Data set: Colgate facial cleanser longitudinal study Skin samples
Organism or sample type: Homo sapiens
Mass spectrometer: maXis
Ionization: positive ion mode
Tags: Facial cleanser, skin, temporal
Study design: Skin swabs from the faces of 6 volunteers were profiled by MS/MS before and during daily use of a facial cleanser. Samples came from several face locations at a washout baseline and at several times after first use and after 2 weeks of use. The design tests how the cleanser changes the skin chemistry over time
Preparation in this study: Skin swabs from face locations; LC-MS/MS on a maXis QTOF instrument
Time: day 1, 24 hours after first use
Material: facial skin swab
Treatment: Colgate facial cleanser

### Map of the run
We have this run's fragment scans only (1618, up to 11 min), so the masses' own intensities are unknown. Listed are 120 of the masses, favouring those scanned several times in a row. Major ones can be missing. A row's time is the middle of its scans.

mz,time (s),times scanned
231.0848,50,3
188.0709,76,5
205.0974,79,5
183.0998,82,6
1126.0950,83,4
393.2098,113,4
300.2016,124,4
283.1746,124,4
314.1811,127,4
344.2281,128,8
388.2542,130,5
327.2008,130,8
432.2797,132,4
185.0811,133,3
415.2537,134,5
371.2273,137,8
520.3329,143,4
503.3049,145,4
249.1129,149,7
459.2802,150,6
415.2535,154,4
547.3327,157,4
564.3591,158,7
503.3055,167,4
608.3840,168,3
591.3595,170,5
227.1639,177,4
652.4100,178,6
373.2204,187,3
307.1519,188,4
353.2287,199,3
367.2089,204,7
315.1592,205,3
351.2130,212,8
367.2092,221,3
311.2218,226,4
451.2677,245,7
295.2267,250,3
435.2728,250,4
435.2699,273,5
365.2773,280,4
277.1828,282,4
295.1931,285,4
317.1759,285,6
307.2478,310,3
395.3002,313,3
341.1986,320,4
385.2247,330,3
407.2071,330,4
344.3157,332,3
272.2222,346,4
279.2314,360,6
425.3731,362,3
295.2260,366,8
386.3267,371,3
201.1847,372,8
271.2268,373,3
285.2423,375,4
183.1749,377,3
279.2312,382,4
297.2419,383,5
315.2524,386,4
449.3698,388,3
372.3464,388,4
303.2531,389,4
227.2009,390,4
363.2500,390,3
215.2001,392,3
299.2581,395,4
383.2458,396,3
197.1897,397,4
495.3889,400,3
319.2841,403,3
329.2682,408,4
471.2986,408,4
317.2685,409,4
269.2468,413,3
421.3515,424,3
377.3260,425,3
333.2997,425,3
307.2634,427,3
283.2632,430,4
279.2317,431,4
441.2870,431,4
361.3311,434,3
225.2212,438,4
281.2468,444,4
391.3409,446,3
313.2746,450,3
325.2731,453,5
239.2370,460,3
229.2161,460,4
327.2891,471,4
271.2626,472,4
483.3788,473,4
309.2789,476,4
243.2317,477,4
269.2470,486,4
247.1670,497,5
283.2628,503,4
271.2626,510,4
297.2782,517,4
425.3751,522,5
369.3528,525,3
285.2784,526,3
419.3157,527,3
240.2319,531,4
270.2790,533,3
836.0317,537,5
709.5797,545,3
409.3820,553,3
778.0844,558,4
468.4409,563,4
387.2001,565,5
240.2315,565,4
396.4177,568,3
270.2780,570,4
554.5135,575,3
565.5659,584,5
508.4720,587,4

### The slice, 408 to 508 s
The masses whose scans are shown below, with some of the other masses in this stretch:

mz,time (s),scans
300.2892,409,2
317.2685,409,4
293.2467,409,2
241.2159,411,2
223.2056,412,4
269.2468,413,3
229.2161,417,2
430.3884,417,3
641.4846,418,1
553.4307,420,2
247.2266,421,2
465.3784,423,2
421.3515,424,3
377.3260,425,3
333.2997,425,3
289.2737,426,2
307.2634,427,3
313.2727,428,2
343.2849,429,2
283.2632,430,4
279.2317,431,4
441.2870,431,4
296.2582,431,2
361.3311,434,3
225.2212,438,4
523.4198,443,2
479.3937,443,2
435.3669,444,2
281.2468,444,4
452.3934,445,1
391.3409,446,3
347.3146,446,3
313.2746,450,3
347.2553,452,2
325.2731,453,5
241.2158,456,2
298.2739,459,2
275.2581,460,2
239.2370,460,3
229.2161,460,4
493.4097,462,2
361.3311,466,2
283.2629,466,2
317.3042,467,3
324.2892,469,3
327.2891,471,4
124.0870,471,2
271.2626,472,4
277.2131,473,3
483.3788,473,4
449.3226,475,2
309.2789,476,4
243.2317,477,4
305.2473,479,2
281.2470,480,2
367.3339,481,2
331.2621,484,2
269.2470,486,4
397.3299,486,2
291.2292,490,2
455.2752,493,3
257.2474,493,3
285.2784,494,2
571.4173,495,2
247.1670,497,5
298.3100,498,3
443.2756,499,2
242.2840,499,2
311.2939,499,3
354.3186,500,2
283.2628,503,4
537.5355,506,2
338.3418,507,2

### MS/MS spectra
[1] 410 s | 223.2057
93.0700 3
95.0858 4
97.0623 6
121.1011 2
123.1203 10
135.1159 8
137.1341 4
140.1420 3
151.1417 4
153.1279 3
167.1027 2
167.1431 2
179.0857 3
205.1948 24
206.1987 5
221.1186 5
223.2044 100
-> Likely formula C15H26O ([M+H]+, ion C15H27O+).
Candidates for C15H26O [M+H]+, with the chance of each:
- 0.05 3-methylidene-5-(2,6,6-trimethylcyclohexen-1-yl)pentan-2-ol, C=C(CCC1=C(C)CCCC1(C)C)C(C)O
- 0.04 Pogostol, C=C(C)C1CCC(C)(O)C2CCC(C)C2C1
- 0.03 11-Selinen-4alpha-ol, C=C(C)C1CCC2(C)CCCC(C)(O)C2C1
- 0.88 something else
Peaks:
- m/z 223.2044 C15H27O+ (precursor)
- m/z 205.1948 C15H25+ (H2O lost)
- m/z 167.1431 C11H19O+ (C4H8 lost)
- m/z 153.1279 C10H17O+ (C5H10 lost)
- m/z 135.1159 C10H15+ (C5H12O lost)
- m/z 121.1011 C9H13+ (C6H14O lost)
- m/z 95.0858 C7H11+ (C8H16O lost)
- m/z 93.0700 C7H9+ (C8H18O lost)

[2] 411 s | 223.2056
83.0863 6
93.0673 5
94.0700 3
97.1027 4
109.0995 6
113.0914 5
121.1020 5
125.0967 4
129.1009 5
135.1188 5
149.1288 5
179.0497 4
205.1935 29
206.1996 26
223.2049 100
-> Fragments with one fitting formula: 125.0967 C8H13O+, 121.1020 C9H13+, 83.0863 C6H11+. Formula: undetermined. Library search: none.

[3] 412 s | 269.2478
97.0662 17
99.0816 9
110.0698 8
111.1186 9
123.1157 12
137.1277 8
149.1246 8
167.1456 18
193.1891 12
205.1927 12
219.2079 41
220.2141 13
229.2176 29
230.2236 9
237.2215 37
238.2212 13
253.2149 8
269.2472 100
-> Ion formula probably C17H33O2+.

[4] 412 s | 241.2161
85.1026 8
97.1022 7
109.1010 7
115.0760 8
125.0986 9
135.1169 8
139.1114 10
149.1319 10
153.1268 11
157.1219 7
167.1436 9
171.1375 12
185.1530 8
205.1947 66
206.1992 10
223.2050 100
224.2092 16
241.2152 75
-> Likely formula C15H28O2 ([M+H]+, ion C15H29O2+).
Peaks:
- m/z 241.2152 C15H29O2+ (precursor)
- m/z 223.2050 C15H27O+ (H2O lost)
- m/z 205.1947 C15H25+ (2 H2O lost)
- m/z 185.1530 C11H21O2+ (C4H8 lost)
- m/z 171.1375 C10H19O2+ (C5H10 lost)
- m/z 167.1436 C11H19O+ (C4H10O lost)
- m/z 157.1219 C9H17O2+ (C6H12 lost)
- m/z 153.1268 C10H17O+ (C5H12O lost)
- m/z 139.1114 C9H15O+ (C6H14O lost)
- m/z 115.0760 C6H11O2+ (C9H18 lost)
- m/z 109.1010 C8H13+ (C7H16O2 lost)
- m/z 97.1022 C7H13+ (C8H16O2 lost)

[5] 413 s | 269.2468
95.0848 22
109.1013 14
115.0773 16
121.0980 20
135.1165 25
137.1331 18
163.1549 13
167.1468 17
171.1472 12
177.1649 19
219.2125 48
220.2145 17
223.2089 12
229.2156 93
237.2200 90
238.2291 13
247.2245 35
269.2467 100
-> Likely formula C17H32O2 ([M+H]+, ion C17H33O2+). Likely class: Fatty Acyls.
Peaks:
- m/z 269.2467 C17H33O2+ (precursor)
- m/z 237.2200 C16H29O+ (CH4O lost)
- m/z 229.2156 C14H29O2+ (C3H4 lost)
- m/z 137.1331 C10H17+ (C7H16O2 lost)
- m/z 135.1165 C10H15+
- m/z 109.1013 C8H13+ (C9H20O2 lost)
- m/z 95.0848 C7H11+ (C10H22O2 lost)

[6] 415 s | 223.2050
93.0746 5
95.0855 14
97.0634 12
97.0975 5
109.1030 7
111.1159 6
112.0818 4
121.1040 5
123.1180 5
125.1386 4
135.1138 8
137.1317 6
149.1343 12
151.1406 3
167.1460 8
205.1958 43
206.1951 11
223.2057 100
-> Comes out with scan 4, and together they fit one molecule, C15H28O2, as [M+H]+ there and [M+H-H2O]+ here. That would make the ion C15H27O+.
Peaks:
- m/z 223.2057 C15H27O+ (precursor)
- m/z 205.1958 C15H25+ (H2O lost)
- m/z 137.1317 C10H17+ (C5H10O lost)
- m/z 111.1159 C8H15+ (C7H12O lost)
- m/z 97.0634 C6H9O+ (C9H18 lost)
- m/z 95.0855 C7H11+ (C8H16O lost)

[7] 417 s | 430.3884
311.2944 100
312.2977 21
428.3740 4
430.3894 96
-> Tentatively bis(2-hydroxyethyl)-methyl-(2-octadecanoyloxyethyl)azanium, CCCCCCCCCCCCCCCCCC(=O)OCC[N+](C)(CCO)CCO or a related isomer (C25H52NO4, [M]+).
Peaks:
- m/z 430.3894 C25H52NO4+ (precursor)
- m/z 311.2944 C20H39O2+ (C5H13NO2 lost)

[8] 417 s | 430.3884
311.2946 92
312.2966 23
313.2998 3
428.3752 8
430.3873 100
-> Tentatively bis(2-hydroxyethyl)-methyl-(2-octadecanoyloxyethyl)azanium, CCCCCCCCCCCCCCCCCC(=O)OCC[N+](C)(CCO)CCO or a related isomer (C25H52NO4, [M]+).
Peaks:
- m/z 430.3873 C25H52NO4+ (precursor)
- m/z 311.2946 C20H39O2+ (C5H13NO2 lost)

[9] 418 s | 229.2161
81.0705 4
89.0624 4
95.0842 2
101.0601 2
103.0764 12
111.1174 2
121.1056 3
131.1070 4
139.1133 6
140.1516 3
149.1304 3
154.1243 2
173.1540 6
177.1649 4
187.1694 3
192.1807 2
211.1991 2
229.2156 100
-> Likely formula C14H28O2 ([M+H]+, ion C14H29O2+).
Peaks:
- m/z 229.2156 C14H29O2+ (precursor)
- m/z 187.1694 C11H23O2+ (C3H6 lost)
- m/z 177.1649 C13H21+
- m/z 173.1540 C10H21O2+ (C4H8 lost)
- m/z 131.1070 C7H15O2+ (C7H14 lost)
- m/z 111.1174 C8H15+ (C6H14O2 lost)
- m/z 103.0764 C5H11O2+ (C9H18 lost)
- m/z 101.0601 C5H9O2+ (C9H20 lost)
- m/z 95.0842 C7H11+
- m/z 81.0705 C6H9+

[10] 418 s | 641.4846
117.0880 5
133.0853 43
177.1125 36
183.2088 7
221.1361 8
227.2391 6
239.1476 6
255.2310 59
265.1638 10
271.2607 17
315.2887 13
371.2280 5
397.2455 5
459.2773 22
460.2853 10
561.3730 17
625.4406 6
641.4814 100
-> Likely formula C33H68O11 ([M+H]+, ion C33H69O11+). Likely class: Organooxygen compounds.
Candidates for C33H68O11 [M+H]+, with the chance of each:
- 0.24 C13-Alcohol-10-ethoxylate, CCCCCCCCCCCCCOCCOCCOCCOCCOCCOCCOCCOCCOCCOCCO
- 0.06 CC(C)CCCCCCCCCCOCCOCCOCCOCCOCCOCCOCCOCCOCCOCCO
- 0.70 something else
Peaks:
- m/z 641.4814 C33H69O11+ (precursor)
- m/z 459.2773 C20H43O11+ (C13H26 lost)
- m/z 397.2455 C18H37O9+
- m/z 371.2280 C16H35O9+
- m/z 315.2887 C19H39O3+
- m/z 271.2607 C17H35O2+
- m/z 265.1638 C12H25O6+
- m/z 255.2310 C16H31O2+
- m/z 239.1476 C10H23O6+
- m/z 177.1125 C8H17O4+
- m/z 133.0853 C6H13O3+

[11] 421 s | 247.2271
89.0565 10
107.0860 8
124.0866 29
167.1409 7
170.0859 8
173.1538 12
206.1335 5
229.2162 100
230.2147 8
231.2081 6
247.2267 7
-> Ion formula probably C14H31O3+. This scan alone may not settle the call.
Peaks:
- m/z 247.2267 C14H31O3+ (precursor)
- m/z 229.2162 C14H29O2+ (H2O lost)
- m/z 173.1538 C10H21O2+ (C4H10O lost)
- m/z 107.0860 C8H11+

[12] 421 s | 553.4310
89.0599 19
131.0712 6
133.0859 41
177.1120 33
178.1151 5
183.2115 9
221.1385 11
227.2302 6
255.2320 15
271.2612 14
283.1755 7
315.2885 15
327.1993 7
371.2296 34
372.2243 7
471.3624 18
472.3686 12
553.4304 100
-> Likely formula C29H60O9 ([M+H]+, ion C29H61O9+).
Candidates for C29H60O9 [M+H]+, with the chance of each:
- 0.23 CCCCCCCCCCCCCOCCOCCOCCOCCOCCOCCOCCOCCO
- 0.77 something else
Peaks:
- m/z 553.4304 C29H61O9+ (precursor)
- m/z 371.2296 C16H35O9+ (C13H26 lost)
- m/z 327.1993 C14H31O8+
- m/z 315.2885 C19H39O3+
- m/z 283.1755 C12H27O7+
- m/z 271.2612 C17H35O2+
- m/z 255.2320 C16H31O2+
- m/z 221.1385 C10H21O5+
- m/z 183.2115 C13H27+
- m/z 177.1120 C8H17O4+
- m/z 133.0859 C6H13O3+
- m/z 131.0712 C6H11O3+
- m/z 89.0599 C4H9O2+

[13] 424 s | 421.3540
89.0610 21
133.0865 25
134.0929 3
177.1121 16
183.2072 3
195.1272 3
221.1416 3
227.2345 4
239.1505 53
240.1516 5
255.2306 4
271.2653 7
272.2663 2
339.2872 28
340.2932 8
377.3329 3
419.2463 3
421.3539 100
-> Ion formula probably C23H49O6+. This scan alone may not settle the call.

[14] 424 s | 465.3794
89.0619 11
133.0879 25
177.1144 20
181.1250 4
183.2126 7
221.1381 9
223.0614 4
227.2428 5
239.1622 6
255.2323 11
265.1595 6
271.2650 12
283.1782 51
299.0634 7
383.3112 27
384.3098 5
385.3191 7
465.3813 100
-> Ion formula probably C25H53O7+. This scan alone may not settle the call. Some main peaks are unassigned, so the spectrum may be mixed.

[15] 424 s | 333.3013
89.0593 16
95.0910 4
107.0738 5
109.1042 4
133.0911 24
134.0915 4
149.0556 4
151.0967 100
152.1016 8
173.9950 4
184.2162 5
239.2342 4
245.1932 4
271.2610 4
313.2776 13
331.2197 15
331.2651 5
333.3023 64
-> Ion formula probably C19H41O4+.
Candidates for C19H40O4 [M+H]+, with the chance of each:
- 0.38 2-[2-(2-tridecoxyethoxy)ethoxy]ethanol, CCCCCCCCCCCCCOCCOCCOCCO
- 0.62 something else
Peaks:
- m/z 333.3023 C19H41O4+ (precursor)
- m/z 151.0967 C6H15O4+ (C13H26 lost)

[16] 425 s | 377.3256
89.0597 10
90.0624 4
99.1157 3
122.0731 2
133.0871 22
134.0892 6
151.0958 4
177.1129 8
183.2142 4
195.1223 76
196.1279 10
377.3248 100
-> Likely formula C21H44O5 ([M+H]+, ion C21H45O5+). This scan alone may not settle the call.
Candidates for C21H44O5 [M+H]+, with the chance of each:
- 0.30 2-[2-[2-(2-tridecoxyethoxy)ethoxy]ethoxy]ethanol, CCCCCCCCCCCCCOCCOCCOCCOCCO
- 0.04 1-[2-[2-[2-(2-pentoxyethoxy)ethoxy]ethoxy]ethoxy]octane, CCCCCCCCOCCOCCOCCOCCOCCCCC
- 0.04 1-[2-[2-[2-(2-hexoxyethoxy)ethoxy]ethoxy]ethoxy]heptane, CCCCCCCOCCOCCOCCOCCOCCCCCC
- 0.03 2-[2-[2-(2-tridecan-6-yloxyethoxy)ethoxy]ethoxy]ethanol, CCCCCCCC(CCCCC)OCCOCCOCCOCCO
- 0.59 something else
Peaks:
- m/z 377.3248 C21H45O5+ (precursor)
- m/z 195.1223 C8H19O5+ (C13H26 lost)
- m/z 151.0958 C6H15O4+

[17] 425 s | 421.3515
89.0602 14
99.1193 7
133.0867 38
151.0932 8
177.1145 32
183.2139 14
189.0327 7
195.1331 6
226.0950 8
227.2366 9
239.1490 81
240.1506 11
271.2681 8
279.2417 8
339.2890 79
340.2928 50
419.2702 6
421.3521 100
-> Likely formula C23H48O6 ([M+H]+, ion C23H49O6+). This scan alone may not settle the call.
Candidates for C23H48O6 [M+H]+, with the chance of each:
- 0.30 2-[2-[2-[2-(2-tridecoxyethoxy)ethoxy]ethoxy]ethoxy]ethanol, CCCCCCCCCCCCCOCCOCCOCCOCCOCCO
- 0.08 CCCCCCCOCCOCCOCCOCCOCCOCCCCCC
- 0.08 CCCCCCCCOCCOCCOCCOCCOCCOCCCCC
- 0.04 CCC(CCCCCCOCCOCCOCCOCCOCCO)CC(C)C
- 0.04 CCCCCCCC(CCCCC)OCCOCCOCCOCCOCCO
- 0.46 something else
Peaks:
- m/z 421.3521 C23H49O6+ (precursor)
- m/z 339.2890 C21H39O3+
- m/z 239.1490 C10H23O6+ (C13H26 lost)
- m/z 227.2366 C15H31O+ (C8H18O5 lost)

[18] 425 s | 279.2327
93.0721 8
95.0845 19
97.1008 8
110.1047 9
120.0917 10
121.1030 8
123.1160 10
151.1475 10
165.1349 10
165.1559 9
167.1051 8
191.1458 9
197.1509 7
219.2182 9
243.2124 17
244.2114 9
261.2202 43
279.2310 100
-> Ion formula C18H31O2+; adduct and structure open.

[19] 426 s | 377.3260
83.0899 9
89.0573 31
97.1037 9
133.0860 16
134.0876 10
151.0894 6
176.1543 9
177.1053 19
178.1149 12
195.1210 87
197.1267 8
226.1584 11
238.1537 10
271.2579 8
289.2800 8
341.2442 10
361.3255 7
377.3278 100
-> Ion formula probably C21H45O5+.

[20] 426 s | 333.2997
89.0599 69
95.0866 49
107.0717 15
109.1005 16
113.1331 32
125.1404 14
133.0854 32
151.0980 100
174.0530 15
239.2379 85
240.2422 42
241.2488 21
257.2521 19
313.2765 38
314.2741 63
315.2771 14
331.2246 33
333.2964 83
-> Likely formula C19H40O4 ([M+H]+, ion C19H41O4+).

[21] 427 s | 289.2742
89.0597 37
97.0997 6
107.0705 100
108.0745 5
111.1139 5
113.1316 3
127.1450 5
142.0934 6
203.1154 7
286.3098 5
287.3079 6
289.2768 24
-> Likely formula C17H36O3 ([M+H]+, ion C17H37O3+).
Candidates for C17H36O3 [M+H]+, with the chance of each:
- 0.39 2-(2-tridecoxyethoxy)ethanol, CCCCCCCCCCCCCOCCOCCO
- 0.04 2-[2-(11-methyldodecoxy)ethoxy]ethanol, CC(C)CCCCCCCCCCOCCOCCO
- 0.57 something else
Peaks:
- m/z 107.0705 C4H11O3+ (C13H26 lost)
- m/z 97.0997 C7H13+

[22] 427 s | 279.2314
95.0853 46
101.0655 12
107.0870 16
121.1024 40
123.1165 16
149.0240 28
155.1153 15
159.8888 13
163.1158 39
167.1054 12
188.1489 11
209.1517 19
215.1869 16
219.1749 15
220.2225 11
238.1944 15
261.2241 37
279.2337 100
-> Likely formula C18H30O2 ([M+H]+, ion C18H31O2+).

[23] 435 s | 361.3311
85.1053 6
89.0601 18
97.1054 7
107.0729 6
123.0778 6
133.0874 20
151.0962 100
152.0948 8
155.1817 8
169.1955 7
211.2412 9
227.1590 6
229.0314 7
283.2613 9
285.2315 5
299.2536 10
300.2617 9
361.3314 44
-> Likely formula C21H44O4 ([M+H]+, ion C21H45O4+).
Candidates for C21H44O4 [M+H]+, with the chance of each:
- 0.48 2-[2-(2-pentadecoxyethoxy)ethoxy]ethanol, CCCCCCCCCCCCCCCOCCOCCOCCO
- 0.04 1-[2-[2-(2-pentoxyethoxy)ethoxy]ethoxy]decane, CCCCCCCCCCOCCOCCOCCOCCCCC
- 0.48 something else
Peaks:
- m/z 361.3314 C21H45O4+ (precursor)
- m/z 283.2613 C18H35O2+
- m/z 211.2412 C15H31+ (C6H14O4 lost)
- m/z 169.1955 C12H25+ (C9H20O4 lost)
- m/z 151.0962 C6H15O4+

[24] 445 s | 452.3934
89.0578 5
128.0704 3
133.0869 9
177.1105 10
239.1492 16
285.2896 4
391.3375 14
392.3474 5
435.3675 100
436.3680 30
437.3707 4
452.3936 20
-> Ion formula C24H54NO6+; adduct and structure open. This ion alone may not settle the call.
Peaks:
- m/z 452.3936 C24H54NO6+ (precursor)
- m/z 435.3675 C24H51O6+ (NH3 lost)
- m/z 239.1492 C10H23O6+

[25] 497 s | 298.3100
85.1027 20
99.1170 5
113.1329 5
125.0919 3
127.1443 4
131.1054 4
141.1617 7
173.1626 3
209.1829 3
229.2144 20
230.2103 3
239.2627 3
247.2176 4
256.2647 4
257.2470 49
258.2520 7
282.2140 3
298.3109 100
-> Ion formula probably C19H40NO+. This scan alone may not settle the call.

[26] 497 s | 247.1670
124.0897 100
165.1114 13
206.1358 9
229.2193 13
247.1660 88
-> Ion formula C12H19N6+; adduct and structure open. This scan alone may not settle the call. Some main peaks are unassigned, so the spectrum may be mixed.

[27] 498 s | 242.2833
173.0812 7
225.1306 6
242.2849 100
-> Ion formula probably C16H36N+. This scan alone may not settle the call.

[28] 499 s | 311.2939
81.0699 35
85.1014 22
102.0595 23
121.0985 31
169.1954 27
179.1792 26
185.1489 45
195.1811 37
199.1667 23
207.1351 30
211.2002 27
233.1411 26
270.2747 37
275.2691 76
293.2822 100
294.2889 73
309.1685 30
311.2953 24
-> Ion formula C20H39O2+; adduct and structure open.

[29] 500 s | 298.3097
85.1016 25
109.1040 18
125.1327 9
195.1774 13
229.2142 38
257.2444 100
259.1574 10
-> Ion formula probably C19H40NO+. Some main peaks are unassigned, so the spectrum may be mixed.

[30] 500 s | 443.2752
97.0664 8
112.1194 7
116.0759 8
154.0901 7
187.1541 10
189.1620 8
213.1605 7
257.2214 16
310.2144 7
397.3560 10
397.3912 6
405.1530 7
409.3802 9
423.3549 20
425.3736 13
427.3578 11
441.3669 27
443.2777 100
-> Ion formula probably C25H40NaO5+. This ion alone may not settle the call.

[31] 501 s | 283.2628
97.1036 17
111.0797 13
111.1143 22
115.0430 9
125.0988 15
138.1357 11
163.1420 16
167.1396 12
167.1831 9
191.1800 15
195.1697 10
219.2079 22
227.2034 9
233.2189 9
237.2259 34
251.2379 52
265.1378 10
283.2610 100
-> Ion formula C18H35O2+; adduct and structure open.

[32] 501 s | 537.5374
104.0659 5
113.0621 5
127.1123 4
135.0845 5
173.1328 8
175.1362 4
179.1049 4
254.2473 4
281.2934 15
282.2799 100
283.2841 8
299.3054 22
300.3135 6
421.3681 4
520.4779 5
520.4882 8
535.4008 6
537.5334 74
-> Likely formula C34H68N2O2 ([M+H]+, ion C34H69N2O2+). This scan alone may not settle the call.
Candidates for C34H68N2O2 [M+H]+, with the chance of each:
- 0.21 N-[2-(hexadecanoylamino)ethyl]hexadecanamide, CCCCCCCCCCCCCCCC(=O)NCCNC(=O)CCCCCCCCCCCCCCC
- 0.03 2-hexyl-N-[2-(2-hexyldecanoylamino)ethyl]decanamide, CCCCCCCCC(CCCCCC)C(=O)NCCNC(=O)C(CCCCCC)CCCCCCCC
- 0.76 something else
Peaks:
- m/z 537.5334 C34H69N2O2+ (precursor)
- m/z 299.3054 C18H39N2O+
- m/z 282.2799 C18H36NO+
- m/z 281.2934 C18H37N2+
- m/z 179.1049 C11H15O2+
- m/z 173.1328 C13H17+

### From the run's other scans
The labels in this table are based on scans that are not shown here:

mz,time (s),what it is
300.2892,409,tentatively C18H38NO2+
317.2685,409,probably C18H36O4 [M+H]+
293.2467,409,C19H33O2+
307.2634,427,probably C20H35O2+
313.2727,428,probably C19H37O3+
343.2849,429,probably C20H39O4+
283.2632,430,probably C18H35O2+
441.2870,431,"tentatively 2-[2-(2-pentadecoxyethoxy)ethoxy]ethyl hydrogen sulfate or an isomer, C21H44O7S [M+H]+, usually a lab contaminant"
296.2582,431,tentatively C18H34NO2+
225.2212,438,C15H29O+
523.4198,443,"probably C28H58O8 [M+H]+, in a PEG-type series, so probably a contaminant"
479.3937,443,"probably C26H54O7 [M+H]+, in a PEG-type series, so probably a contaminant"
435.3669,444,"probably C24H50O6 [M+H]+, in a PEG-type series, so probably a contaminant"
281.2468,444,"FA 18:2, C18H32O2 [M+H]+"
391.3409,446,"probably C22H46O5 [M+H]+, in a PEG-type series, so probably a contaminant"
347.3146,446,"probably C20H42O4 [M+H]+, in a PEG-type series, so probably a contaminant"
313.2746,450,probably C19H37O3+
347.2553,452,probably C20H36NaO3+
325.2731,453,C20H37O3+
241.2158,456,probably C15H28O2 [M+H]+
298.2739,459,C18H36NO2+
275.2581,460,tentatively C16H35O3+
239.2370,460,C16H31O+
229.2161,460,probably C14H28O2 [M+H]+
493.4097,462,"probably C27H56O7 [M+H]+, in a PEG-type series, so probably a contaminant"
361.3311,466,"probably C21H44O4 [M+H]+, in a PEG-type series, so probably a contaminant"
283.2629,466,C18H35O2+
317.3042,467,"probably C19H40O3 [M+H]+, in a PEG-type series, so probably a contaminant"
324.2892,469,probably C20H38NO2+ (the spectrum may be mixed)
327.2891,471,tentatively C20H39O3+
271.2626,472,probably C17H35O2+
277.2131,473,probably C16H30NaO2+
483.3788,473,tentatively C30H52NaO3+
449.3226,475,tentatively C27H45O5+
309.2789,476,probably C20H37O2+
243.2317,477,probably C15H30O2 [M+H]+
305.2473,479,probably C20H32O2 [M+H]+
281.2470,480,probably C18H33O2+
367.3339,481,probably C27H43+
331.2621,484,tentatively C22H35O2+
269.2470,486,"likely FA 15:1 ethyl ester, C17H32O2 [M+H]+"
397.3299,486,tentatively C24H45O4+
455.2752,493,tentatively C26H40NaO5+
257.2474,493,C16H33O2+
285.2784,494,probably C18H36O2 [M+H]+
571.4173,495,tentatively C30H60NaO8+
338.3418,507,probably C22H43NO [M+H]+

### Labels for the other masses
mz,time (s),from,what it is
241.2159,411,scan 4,probably C15H28O2 [M+H]+
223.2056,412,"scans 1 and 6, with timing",probably [M+H-H2O]+ of the molecule that gives 241.2159 (C15H28O2)
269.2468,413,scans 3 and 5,probably C17H32O2 [M+H]+
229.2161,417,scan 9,probably C14H28O2 [M+H]+
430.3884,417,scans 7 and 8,"tentatively bis(2-hydroxyethyl)-methyl-(2-octadecanoyloxyethyl)azanium or an isomer, C25H52NO4 [M]+, usually a lab contaminant"
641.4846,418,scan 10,probably C33H68O11 [M+H]+
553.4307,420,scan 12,"probably C29H60O9 [M+H]+, in a PEG-type series, so probably a contaminant"
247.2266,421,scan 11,tentatively C14H31O3+
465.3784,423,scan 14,"tentatively C25H53O7+ (the spectrum may be mixed), in a PEG-type series, so probably a contaminant"
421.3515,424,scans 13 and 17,"probably C23H48O6 [M+H]+, in a PEG-type series, so probably a contaminant"
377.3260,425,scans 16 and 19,"probably C21H44O5 [M+H]+, in a PEG-type series, so probably a contaminant"
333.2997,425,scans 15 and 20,"probably C19H40O4 [M+H]+, in a PEG-type series, so probably a contaminant"
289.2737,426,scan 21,"probably C17H36O3 [M+H]+, in a PEG-type series, so probably a contaminant"
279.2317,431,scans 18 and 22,probably C18H30O2 [M+H]+
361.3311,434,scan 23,probably C21H44O4 [M+H]+
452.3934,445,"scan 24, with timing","probably [M+NH4]+ of the molecule that gives 435.3669 (C24H50O6), in a PEG-type series, so probably a contaminant"
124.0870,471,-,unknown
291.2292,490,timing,probably [M+Na]+ of the molecule that gives 269.2470 (likely FA 15:1 ethyl ester)
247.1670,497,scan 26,probably C12H19N6+ (the spectrum may be mixed)
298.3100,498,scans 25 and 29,tentatively C19H40NO+
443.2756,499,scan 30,tentatively C25H40NaO5+
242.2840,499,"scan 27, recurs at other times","tentatively C16H36N+ (perhaps background, or a peak's tail)"
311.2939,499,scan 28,probably C20H39O2+
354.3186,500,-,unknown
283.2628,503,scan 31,probably C18H35O2+
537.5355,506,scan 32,probably C34H68N2O2 [M+H]+

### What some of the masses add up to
- At 411 s, 2 masses probably come from one molecule, C15H28O2: 241.2159 [M+H]+ and 223.2056 [M+H-H2O]+.
- At 444 s, 2 masses probably come from one molecule, C24H50O6, in a PEG-type series, so probably a contaminant: 435.3669 [M+H]+ and 452.3934 [M+NH4]+.
- At 486 s, 2 masses probably come from one molecule, likely FA 15:1 ethyl ester (C17H32O2): 269.2470 [M+H]+ and 291.2292 [M+Na]+.